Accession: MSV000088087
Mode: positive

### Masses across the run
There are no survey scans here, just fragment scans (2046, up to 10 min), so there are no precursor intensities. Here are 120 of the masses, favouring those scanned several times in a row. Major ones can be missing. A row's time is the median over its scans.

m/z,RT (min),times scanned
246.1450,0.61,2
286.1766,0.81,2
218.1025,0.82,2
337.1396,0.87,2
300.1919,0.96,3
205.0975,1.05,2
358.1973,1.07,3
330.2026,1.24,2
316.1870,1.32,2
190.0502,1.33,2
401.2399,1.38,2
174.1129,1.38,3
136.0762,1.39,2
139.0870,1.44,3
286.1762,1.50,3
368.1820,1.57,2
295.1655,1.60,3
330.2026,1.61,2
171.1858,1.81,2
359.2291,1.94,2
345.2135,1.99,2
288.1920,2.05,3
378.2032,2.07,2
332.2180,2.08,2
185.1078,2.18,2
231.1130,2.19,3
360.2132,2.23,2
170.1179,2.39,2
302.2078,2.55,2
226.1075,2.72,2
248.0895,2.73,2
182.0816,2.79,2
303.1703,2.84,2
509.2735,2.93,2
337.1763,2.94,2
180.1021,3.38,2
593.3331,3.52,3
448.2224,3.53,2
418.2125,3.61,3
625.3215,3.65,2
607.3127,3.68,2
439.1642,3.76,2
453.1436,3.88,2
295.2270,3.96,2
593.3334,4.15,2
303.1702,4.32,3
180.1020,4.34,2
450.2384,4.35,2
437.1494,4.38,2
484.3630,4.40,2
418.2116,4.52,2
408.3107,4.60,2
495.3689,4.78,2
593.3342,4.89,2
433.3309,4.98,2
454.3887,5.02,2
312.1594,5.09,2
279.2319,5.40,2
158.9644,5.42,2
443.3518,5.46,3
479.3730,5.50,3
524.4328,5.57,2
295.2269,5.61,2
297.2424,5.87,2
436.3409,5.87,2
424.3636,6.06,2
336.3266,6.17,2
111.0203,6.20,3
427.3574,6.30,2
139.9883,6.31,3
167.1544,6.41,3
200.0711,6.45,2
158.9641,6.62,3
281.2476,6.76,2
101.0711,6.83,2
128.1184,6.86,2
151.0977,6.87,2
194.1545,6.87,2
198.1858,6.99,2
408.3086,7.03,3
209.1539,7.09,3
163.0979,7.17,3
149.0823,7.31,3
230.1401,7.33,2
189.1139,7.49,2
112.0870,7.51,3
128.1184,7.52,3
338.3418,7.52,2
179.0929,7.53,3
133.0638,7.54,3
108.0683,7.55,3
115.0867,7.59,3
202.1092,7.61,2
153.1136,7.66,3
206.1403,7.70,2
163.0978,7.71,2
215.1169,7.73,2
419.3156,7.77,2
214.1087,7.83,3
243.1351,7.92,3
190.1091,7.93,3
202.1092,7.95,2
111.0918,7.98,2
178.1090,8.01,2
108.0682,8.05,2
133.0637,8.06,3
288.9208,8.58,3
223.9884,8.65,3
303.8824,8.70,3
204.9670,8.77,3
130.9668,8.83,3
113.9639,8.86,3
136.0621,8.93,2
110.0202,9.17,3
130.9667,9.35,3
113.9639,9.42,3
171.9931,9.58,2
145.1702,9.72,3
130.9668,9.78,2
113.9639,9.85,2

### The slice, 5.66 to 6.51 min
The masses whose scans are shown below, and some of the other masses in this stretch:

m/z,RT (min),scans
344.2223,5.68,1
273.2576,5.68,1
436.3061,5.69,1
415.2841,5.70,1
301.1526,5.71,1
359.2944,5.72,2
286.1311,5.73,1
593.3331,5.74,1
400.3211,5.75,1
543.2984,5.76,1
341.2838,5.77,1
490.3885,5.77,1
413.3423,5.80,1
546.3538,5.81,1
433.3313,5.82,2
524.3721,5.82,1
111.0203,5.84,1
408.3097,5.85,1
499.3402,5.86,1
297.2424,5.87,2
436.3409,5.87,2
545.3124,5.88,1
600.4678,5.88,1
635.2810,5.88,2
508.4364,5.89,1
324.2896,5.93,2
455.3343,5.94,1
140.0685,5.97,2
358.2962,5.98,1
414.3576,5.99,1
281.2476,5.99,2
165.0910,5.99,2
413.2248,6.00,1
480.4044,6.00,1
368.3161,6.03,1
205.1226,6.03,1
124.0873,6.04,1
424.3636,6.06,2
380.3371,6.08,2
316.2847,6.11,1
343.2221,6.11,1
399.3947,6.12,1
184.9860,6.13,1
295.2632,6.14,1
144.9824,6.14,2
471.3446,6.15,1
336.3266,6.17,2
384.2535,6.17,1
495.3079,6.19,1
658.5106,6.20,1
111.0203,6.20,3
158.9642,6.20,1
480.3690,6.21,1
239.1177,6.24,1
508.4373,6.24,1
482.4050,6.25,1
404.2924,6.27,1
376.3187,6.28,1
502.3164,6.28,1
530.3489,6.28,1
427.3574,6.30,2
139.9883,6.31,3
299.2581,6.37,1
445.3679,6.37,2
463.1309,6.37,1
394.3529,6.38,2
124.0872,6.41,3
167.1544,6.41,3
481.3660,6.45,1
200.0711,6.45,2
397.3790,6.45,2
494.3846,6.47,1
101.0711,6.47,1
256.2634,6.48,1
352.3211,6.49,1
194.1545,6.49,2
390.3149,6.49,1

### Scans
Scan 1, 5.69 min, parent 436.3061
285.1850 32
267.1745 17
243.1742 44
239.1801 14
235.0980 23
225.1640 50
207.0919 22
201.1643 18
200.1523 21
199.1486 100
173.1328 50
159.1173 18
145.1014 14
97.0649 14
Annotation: Formula C25H38O5, ion [M+NH4]+. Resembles Simvastatin (CCC(C)(C)C(=O)OC1CC(C)C=C2C=CC(C)C(CCC3CC(O)CC(=O)O3)C21) but not peak for peak; possibly an isomer. (Lactones).
Peak formulas, by exact mass:
- 243.1742 C17H23O+
- 239.1801 C18H23+
- 225.1640 C17H21+
- 201.1643 C15H21+
- 199.1486 C15H19+
- 173.1328 C13H17+
- 159.1173 C12H15+
- 145.1014 C11H13+
- 97.0649 C6H9O+

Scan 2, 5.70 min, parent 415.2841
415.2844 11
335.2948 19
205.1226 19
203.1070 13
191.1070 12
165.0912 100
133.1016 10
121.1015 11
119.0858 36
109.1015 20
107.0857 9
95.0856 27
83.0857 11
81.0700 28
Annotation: The ion is C26H39O4+. Estimated probability 0.99.
Peak formulas, by exact mass:
- 415.2844 precursor
- 205.1226 C13H17O2+
- 203.1070 C13H15O2+
- 191.1070 C12H15O2+
- 165.0912 C10H13O2+
- 133.1016 C10H13+
- 121.1015 C9H13+
- 119.0858 C9H11+
- 109.1015 C8H13+
- 107.0857 C8H11+
- 95.0856 C7H11+
- 83.0857 C6H11+
- 81.0700 C6H9+

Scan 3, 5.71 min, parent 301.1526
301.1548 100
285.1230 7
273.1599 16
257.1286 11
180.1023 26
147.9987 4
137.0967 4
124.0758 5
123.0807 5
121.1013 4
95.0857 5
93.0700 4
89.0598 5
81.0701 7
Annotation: Small ions: 137.0967 C9H13O+, 124.0758 C7H10NO+, 123.0807 C8H11O+, 121.1013 C9H13+, 95.0857 C7H11+, 93.0700 C7H9+, 89.0598 C4H9O2+, 81.0701 C6H9+.

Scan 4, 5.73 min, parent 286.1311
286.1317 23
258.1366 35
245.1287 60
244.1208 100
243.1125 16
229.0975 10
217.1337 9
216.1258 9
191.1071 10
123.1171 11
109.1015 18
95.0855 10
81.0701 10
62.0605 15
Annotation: Ion formula probably C14H16N5O2+.

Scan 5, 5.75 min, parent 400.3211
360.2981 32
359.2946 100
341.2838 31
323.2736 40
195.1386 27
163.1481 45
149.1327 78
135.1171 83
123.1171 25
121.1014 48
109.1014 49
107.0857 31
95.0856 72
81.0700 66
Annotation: The ion is C26H42NO2+. Estimated probability 0.97. Likely class: Steroids and steroid derivatives.
Peak formulas, by exact mass:
- 359.2946 C24H39O2+ (loss of C2H3N)
- 341.2838 C24H37O+ (loss of C2H5NO)
- 323.2736 C24H35+ (loss of C2H7NO2)
- 195.1386 C12H19O2+
- 163.1481 C12H19+
- 149.1327 C11H17+
- 135.1171 C10H15+
- 123.1171 C9H15+
- 121.1014 C9H13+
- 109.1014 C8H13+
- 107.0857 C8H11+
- 95.0856 C7H11+
- 81.0700 C6H9+

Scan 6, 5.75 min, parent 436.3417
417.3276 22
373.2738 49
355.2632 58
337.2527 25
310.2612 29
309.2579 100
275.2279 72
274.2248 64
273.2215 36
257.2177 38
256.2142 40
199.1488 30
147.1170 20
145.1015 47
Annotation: C26H46NO4+; most likely C26H42O4 as [M+NH4]+. No structure assigned. Estimated probability 0.76.
Peak formulas, by exact mass:
- 373.2738 C24H37O3+
- 355.2632 C24H35O2+
- 337.2527 C24H33O+
- 309.2579 C23H33+
- 273.2215 C19H29O+
- 199.1488 C15H19+
- 147.1170 C11H15+
- 145.1015 C11H13+
Candidates for C26H42O4 [M+NH4]+, with the chance of each:
- CCOC(=O)CCC(C)C1CCC2C3CCC4CC(O)CCC4(C)C3CC(=O)C12C (in silico): 0.10
- other: 0.90

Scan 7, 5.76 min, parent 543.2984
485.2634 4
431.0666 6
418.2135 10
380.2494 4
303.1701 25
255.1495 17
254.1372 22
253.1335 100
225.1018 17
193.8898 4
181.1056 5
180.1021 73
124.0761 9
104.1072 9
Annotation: Small ions: 124.0761 C7H10NO+, 104.1072 C5H14NO+.

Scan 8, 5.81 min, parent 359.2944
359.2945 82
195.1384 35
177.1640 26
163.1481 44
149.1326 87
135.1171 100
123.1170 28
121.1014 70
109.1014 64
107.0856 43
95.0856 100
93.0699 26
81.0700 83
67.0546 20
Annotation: The ion is C24H39O2+. Estimated probability 1.00. Likely class: Steroids and steroid derivatives.
Peak formulas, by exact mass:
- 359.2945 precursor
- 195.1384 C12H19O2+
- 177.1640 C13H21+
- 163.1481 C12H19+
- 149.1326 C11H17+
- 135.1171 C10H15+
- 123.1170 C9H15+
- 121.1014 C9H13+
- 109.1014 C8H13+
- 107.0856 C8H11+
- 95.0856 C7H11+
- 93.0699 C7H9+
- 81.0700 C6H9+
- 67.0546 C5H7+

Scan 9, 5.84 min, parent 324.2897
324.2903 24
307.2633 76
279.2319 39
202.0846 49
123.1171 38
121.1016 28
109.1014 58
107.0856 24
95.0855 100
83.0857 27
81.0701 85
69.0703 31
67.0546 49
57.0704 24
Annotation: C20H38NO2+; most likely C20H34O2 as [M+NH4]+. No structure assigned. Estimated probability 0.83.
Peak formulas, by exact mass:
- 324.2903 precursor
- 307.2633 C20H35O2+ (loss of NH3)
- 279.2319 C18H31O2+ (loss of C2H7N)
- 123.1171 C9H15+
- 121.1016 C9H13+
- 109.1014 C8H13+
- 107.0856 C8H11+
- 95.0855 C7H11+
- 83.0857 C6H11+
- 81.0701 C6H9+
- 69.0703 C5H9+
- 67.0546 C5H7+
- 57.0704 C4H9+

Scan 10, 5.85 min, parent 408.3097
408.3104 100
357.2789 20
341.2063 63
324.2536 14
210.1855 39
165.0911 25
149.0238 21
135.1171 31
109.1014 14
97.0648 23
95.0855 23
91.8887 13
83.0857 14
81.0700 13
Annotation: Small ions: 135.1171 C10H15+, 109.1014 C8H13+, 97.0648 C6H9O+, 95.0855 C7H11+, 83.0857 C6H11+, 81.0700 C6H9+.

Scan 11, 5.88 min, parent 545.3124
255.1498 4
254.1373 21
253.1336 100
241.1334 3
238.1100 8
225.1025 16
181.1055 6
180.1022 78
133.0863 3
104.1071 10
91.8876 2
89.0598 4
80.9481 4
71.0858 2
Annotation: Small ions: 104.1071 C5H14NO+. Ranked ion formulas (unconfirmed): C32H41N4O4+ 0.10.

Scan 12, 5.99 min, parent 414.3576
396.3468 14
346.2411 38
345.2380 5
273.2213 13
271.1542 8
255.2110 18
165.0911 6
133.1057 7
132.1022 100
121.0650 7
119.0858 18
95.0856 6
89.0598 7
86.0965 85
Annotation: The ion is C24H48NO4+. Estimated probability 1.00. Likely class: Carboxylic acids and derivatives.
Peak formulas, by exact mass:
- 396.3468 C24H46NO3+ (loss of H2O)
- 165.0911 C10H13O2+
- 132.1022 C6H14NO2+
- 121.0650 C8H9O+
- 119.0858 C9H11+
- 95.0856 C7H11+
- 86.0965 C5H12N+

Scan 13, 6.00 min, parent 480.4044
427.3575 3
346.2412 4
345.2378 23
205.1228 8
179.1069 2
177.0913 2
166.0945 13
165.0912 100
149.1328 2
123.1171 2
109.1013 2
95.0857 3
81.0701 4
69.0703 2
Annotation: C29H54NO4+; most likely C29H50O4 as [M+NH4]+. No structure assigned. Estimated probability 0.97.
Peak formulas, by exact mass:
- 205.1228 C13H17O2+
- 165.0912 C10H13O2+

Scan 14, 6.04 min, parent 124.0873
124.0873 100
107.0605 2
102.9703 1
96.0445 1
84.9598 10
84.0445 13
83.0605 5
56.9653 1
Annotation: Ion formula probably C6H10N3+.

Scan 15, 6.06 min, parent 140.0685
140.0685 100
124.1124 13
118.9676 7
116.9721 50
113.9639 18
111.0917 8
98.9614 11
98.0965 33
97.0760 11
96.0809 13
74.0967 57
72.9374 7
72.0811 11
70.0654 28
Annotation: Small ions: 72.0811 C4H10N+, 70.0654 C4H8N+.

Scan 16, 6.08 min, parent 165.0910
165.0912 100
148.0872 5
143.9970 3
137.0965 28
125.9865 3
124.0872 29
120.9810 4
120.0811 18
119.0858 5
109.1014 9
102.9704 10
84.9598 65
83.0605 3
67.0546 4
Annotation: Losses from the precursor: CO to 137.0965. Small ions: 148.0872 C8H10N3+, 137.0965 C9H13O+, 124.0872 C6H10N3+, 120.0811 C8H10N+, 119.0858 C9H11+, 109.1014 C8H13+, 67.0546 C5H7+.

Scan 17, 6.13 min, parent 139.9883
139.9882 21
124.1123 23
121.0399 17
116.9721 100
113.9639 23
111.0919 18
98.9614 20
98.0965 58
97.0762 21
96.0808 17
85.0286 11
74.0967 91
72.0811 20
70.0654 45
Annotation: Reads as inorganic or metal-containing ion. This scan alone may not settle the call. Estimated probability 0.78.

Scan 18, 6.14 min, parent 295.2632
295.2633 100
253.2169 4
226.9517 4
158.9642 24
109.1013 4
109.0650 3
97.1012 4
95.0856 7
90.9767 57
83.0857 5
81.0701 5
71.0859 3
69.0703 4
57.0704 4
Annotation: The ion is C19H35O2+. This scan alone may not settle the call.

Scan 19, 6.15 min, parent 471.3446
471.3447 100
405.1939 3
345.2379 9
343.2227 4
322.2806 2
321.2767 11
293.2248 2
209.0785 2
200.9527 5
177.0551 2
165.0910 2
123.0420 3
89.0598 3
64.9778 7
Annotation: Small ions: 89.0598 C4H9O2+.

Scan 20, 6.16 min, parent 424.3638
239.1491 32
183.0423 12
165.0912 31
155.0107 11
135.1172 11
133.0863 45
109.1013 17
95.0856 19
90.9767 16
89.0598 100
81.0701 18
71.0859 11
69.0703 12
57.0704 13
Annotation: [M+NH4]+ of C22H46O6; a weak lead is Laureth-5, CCCCCCCCCCCCOCCOCCOCCOCCOCCO or something close to it. Estimated probability 0.51.
Peak formulas, by exact mass:
- 239.1491 C10H23O6+
- 165.0912 C10H13O2+
- 135.1172 C10H15+
- 109.1013 C8H13+
- 95.0856 C7H11+
- 81.0701 C6H9+
- 71.0859 C5H11+
- 69.0703 C5H9+
- 57.0704 C4H9+

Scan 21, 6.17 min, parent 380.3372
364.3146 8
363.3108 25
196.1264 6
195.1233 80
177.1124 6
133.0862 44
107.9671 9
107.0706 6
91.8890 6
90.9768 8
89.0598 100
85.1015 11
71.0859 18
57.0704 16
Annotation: [M+NH4]+ of C20H42O5; a weak lead is 3,6,9,12-Tetraoxatetracosan-1-ol, CCCCCCCCCCCCOCCOCCOCCOCCO or something close to it. Estimated probability 0.67. Likely class: Organooxygen compounds.
Peak formulas, by exact mass:
- 363.3108 C20H43O5+ (loss of NH3)
- 195.1233 C8H19O5+
- 107.0706 C4H11O3+
- 85.1015 C6H13+
- 71.0859 C5H11+
- 57.0704 C4H9+

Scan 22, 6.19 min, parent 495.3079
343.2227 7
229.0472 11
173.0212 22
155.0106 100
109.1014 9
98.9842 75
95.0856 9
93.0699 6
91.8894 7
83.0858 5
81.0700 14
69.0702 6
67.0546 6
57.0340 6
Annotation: C24H48O8P+; most likely C24H47O8P as [M+H]+. No structure assigned. Estimated probability 0.98. Likely class: Glycerophospholipids.
Peak formulas, by exact mass:
- 229.0472 C6H14O7P+
- 173.0212 C3H10O6P+
- 155.0106 C3H8O5P+
- 109.1014 C8H13+
- 98.9842 H4O4P+
- 95.0856 C7H11+
- 93.0699 C7H9+
- 83.0858 C6H11+
- 81.0700 C6H9+
- 69.0702 C5H9+
- 67.0546 C5H7+
- 57.0340 C3H5O+

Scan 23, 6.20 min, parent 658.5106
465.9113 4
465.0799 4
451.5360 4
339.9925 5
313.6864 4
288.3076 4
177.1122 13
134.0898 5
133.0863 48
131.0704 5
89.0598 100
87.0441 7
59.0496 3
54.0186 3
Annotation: C33H72NO11+; most likely C33H68O11 as [M+NH4]+. No structure assigned. Estimated probability 0.76. Likely class: Organooxygen compounds.
Peak formulas, by exact mass:
- 177.1122 C8H17O4+
- 133.0863 C6H13O3+
- 131.0704 C6H11O3+
- 89.0598 C4H9O2+
- 87.0441 C4H7O2+
Candidates for C33H68O11 [M+NH4]+, with the chance of each:
- C13-Alcohol-10-ethoxylate, CCCCCCCCCCCCCOCCOCCOCCOCCOCCOCCOCCOCCOCCOCCO: 0.23
- CCCCCCCCCCCC(C)OCCOCCOCCOCCOCCOCCOCCOCCOCCOCCO: 0.20
- CC(C)CCCCCCCCCCOCCOCCOCCOCCOCCOCCOCCOCCOCCOCCO: 0.05
- other: 0.52

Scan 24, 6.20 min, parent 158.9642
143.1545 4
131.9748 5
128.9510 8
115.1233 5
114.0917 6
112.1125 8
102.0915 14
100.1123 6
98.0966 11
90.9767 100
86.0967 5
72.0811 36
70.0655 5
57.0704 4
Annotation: No annotation.

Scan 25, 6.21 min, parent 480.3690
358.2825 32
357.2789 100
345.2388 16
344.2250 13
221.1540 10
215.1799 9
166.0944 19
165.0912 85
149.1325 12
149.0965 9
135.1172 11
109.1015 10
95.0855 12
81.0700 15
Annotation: Ion formula probably C28H50NO5+. Some main peaks are unassigned, so the spectrum may be mixed.

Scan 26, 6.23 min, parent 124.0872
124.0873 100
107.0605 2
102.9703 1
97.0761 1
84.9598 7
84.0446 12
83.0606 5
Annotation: Ion formula probably C6H10N3+.

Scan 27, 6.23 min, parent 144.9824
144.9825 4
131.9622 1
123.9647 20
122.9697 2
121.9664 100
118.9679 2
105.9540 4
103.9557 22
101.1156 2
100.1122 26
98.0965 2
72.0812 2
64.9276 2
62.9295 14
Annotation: Reads as inorganic or metal-containing ion. Estimated probability 0.80.

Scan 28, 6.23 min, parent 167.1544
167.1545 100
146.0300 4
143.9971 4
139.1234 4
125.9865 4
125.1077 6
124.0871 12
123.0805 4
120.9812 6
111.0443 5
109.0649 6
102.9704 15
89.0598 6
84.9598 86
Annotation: Ion formula probably C10H19N2+. The call may need more than this one scan. Some main peaks are unassigned, so the spectrum may be mixed.

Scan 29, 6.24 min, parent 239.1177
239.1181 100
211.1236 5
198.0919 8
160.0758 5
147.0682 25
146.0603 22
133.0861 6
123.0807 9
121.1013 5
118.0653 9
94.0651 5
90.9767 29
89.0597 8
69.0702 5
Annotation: C15H15N2O+; most likely C15H14N2O as [M+H]+. No structure assigned. This scan alone may not settle the call. Estimated probability 0.73.
Peak formulas, by exact mass:
- 239.1181 precursor
- 211.1236 C14H15N2+ (loss of CO)
- 198.0919 C13H12NO+ (loss of C2H3N)
- 160.0758 C10H10NO+ (loss of C5H5N)
- 147.0682 C9H9NO+•
- 146.0603 C9H8NO+ (loss of C6H7N)
- 123.0807 C8H11O+
- 118.0653 C8H8N+
- 94.0651 C6H8N+
- 69.0702 C5H9+

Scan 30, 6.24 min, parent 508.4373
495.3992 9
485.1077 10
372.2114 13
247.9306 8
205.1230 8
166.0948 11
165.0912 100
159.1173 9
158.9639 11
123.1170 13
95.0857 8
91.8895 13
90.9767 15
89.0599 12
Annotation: Ion formula probably C31H58NO4+. This scan alone may not settle the call. Estimated probability 0.70.
Peak formulas, by exact mass:
- 205.1230 C13H17O2+
- 165.0912 C10H13O2+
- 159.1173 C12H15+
- 123.1170 C9H15+
- 95.0857 C7H11+

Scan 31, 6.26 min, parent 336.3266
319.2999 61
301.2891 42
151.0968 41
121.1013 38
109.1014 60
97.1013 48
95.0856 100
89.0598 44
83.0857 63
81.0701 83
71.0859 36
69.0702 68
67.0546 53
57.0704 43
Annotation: A weak lead: FA 22:2 amide, C22H41NO, [M+H]+. Estimated probability 0.60.
Peak formulas, by exact mass:
- 319.2999 C22H39O+ (loss of NH3)
- 301.2891 C22H37+ (loss of H2O + NH3)
- 121.1013 C9H13+
- 109.1014 C8H13+
- 97.1013 C7H13+
- 95.0856 C7H11+
- 83.0857 C6H11+
- 81.0701 C6H9+
- 71.0859 C5H11+
- 69.0702 C5H9+
- 67.0546 C5H7+
- 57.0704 C4H9+

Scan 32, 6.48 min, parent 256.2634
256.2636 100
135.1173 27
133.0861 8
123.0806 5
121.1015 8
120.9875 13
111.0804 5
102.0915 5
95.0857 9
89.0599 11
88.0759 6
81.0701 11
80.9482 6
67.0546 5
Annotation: The ion is C16H34NO+. Estimated probability 0.96.
Peak formulas, by exact mass:
- 256.2636 precursor
- 135.1173 C10H15+
- 121.1015 C9H13+
- 111.0804 C7H11O+
- 102.0915 C5H12NO+
- 95.0857 C7H11+
- 88.0759 C4H10NO+
- 81.0701 C6H9+
- 67.0546 C5H7+
Candidates for C16H33NO [M+H]+, with the chance of each:
- Palmitamide, CCCCCCCCCCCCCCCC(N)=O: 0.26
- other: 0.74

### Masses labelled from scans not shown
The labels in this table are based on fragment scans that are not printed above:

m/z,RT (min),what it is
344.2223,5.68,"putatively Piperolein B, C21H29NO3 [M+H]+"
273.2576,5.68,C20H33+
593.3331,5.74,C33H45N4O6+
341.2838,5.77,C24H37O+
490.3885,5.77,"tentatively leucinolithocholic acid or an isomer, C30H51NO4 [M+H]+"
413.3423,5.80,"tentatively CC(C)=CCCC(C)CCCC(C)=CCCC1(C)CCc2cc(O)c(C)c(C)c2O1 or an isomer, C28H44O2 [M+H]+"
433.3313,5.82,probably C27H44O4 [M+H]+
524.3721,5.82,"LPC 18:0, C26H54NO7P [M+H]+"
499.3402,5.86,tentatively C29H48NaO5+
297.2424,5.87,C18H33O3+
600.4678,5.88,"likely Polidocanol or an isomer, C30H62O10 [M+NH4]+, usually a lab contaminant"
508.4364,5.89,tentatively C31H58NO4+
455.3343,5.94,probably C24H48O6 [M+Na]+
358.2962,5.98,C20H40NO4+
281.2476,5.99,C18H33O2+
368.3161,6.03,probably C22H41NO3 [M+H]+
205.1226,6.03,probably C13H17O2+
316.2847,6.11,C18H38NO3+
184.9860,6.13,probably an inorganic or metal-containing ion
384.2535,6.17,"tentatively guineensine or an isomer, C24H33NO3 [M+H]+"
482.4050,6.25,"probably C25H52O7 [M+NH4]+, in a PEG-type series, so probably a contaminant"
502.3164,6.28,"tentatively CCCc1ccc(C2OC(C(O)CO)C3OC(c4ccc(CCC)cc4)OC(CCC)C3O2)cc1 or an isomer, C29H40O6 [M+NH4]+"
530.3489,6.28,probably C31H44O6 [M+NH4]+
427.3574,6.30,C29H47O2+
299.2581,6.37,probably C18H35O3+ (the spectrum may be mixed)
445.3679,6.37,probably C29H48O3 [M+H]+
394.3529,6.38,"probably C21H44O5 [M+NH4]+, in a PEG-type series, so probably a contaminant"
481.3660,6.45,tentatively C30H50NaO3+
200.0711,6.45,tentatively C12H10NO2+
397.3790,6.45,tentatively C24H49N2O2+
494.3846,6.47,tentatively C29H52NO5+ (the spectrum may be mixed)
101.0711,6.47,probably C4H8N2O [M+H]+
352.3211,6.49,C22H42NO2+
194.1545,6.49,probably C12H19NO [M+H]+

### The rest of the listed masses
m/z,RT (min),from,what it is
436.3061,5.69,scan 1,"tentatively Simvastatin or an isomer, C25H38O5 [M+NH4]+"
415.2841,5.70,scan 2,C26H39O4+
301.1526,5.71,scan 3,no label
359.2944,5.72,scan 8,C24H39O2+
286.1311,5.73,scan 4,tentatively C14H16N5O2+
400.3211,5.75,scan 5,C26H42NO2+
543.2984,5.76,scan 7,no label
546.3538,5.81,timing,probably [M+Na]+ of the molecule that gives 524.3721 (LPC 18:0)
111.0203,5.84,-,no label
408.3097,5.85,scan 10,no label
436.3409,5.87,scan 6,probably C26H42O4 [M+NH4]+
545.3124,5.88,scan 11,no label
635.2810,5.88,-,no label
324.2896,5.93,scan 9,probably C20H34O2 [M+NH4]+
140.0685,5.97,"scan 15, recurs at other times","no label (perhaps background, or a peak's tail)"
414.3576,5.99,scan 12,C24H48NO4+
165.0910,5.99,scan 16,no label
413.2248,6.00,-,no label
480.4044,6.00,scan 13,probably C29H50O4 [M+NH4]+
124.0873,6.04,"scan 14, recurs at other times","tentatively C6H10N3+ (perhaps background, or a peak's tail)"
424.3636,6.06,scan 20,"tentatively Laureth-5 or an isomer, C22H46O6 [M+NH4]+, usually a lab contaminant"
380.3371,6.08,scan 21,"tentatively 3,6,9,12-Tetraoxatetracosan-1-ol or an isomer, C20H42O5 [M+NH4]+, usually a lab contaminant"
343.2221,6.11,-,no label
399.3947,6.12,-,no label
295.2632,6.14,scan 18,probably C19H35O2+
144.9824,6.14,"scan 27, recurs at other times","probably an inorganic or metal-containing ion (perhaps background, or a peak's tail)"
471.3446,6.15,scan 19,no label
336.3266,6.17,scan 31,"tentatively FA 22:2 amide, C22H41NO [M+H]+, usually a lab contaminant"
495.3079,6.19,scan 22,probably C24H47O8P [M+H]+
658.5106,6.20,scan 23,probably C33H68O11 [M+NH4]+
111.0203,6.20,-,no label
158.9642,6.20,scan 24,no label
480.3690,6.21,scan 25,tentatively C28H50NO5+ (the spectrum may be mixed)
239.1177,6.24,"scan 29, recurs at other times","probably C15H14N2O [M+H]+ (perhaps background, or a peak's tail)"
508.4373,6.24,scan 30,tentatively C31H58NO4+
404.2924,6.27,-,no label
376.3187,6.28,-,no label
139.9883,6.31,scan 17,probably an inorganic or metal-containing ion
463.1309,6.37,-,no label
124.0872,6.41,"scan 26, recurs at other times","tentatively C6H10N3+ (perhaps background, or a peak's tail)"
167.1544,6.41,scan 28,tentatively C10H19N2+ (the spectrum may be mixed)
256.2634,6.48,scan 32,C16H34NO+
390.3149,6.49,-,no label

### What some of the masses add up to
- At 5.82 min, 2 masses probably come from one molecule, LPC 18:0 (C26H54NO7P): 524.3721 [M+H]+ and 546.3538 [M+Na]+.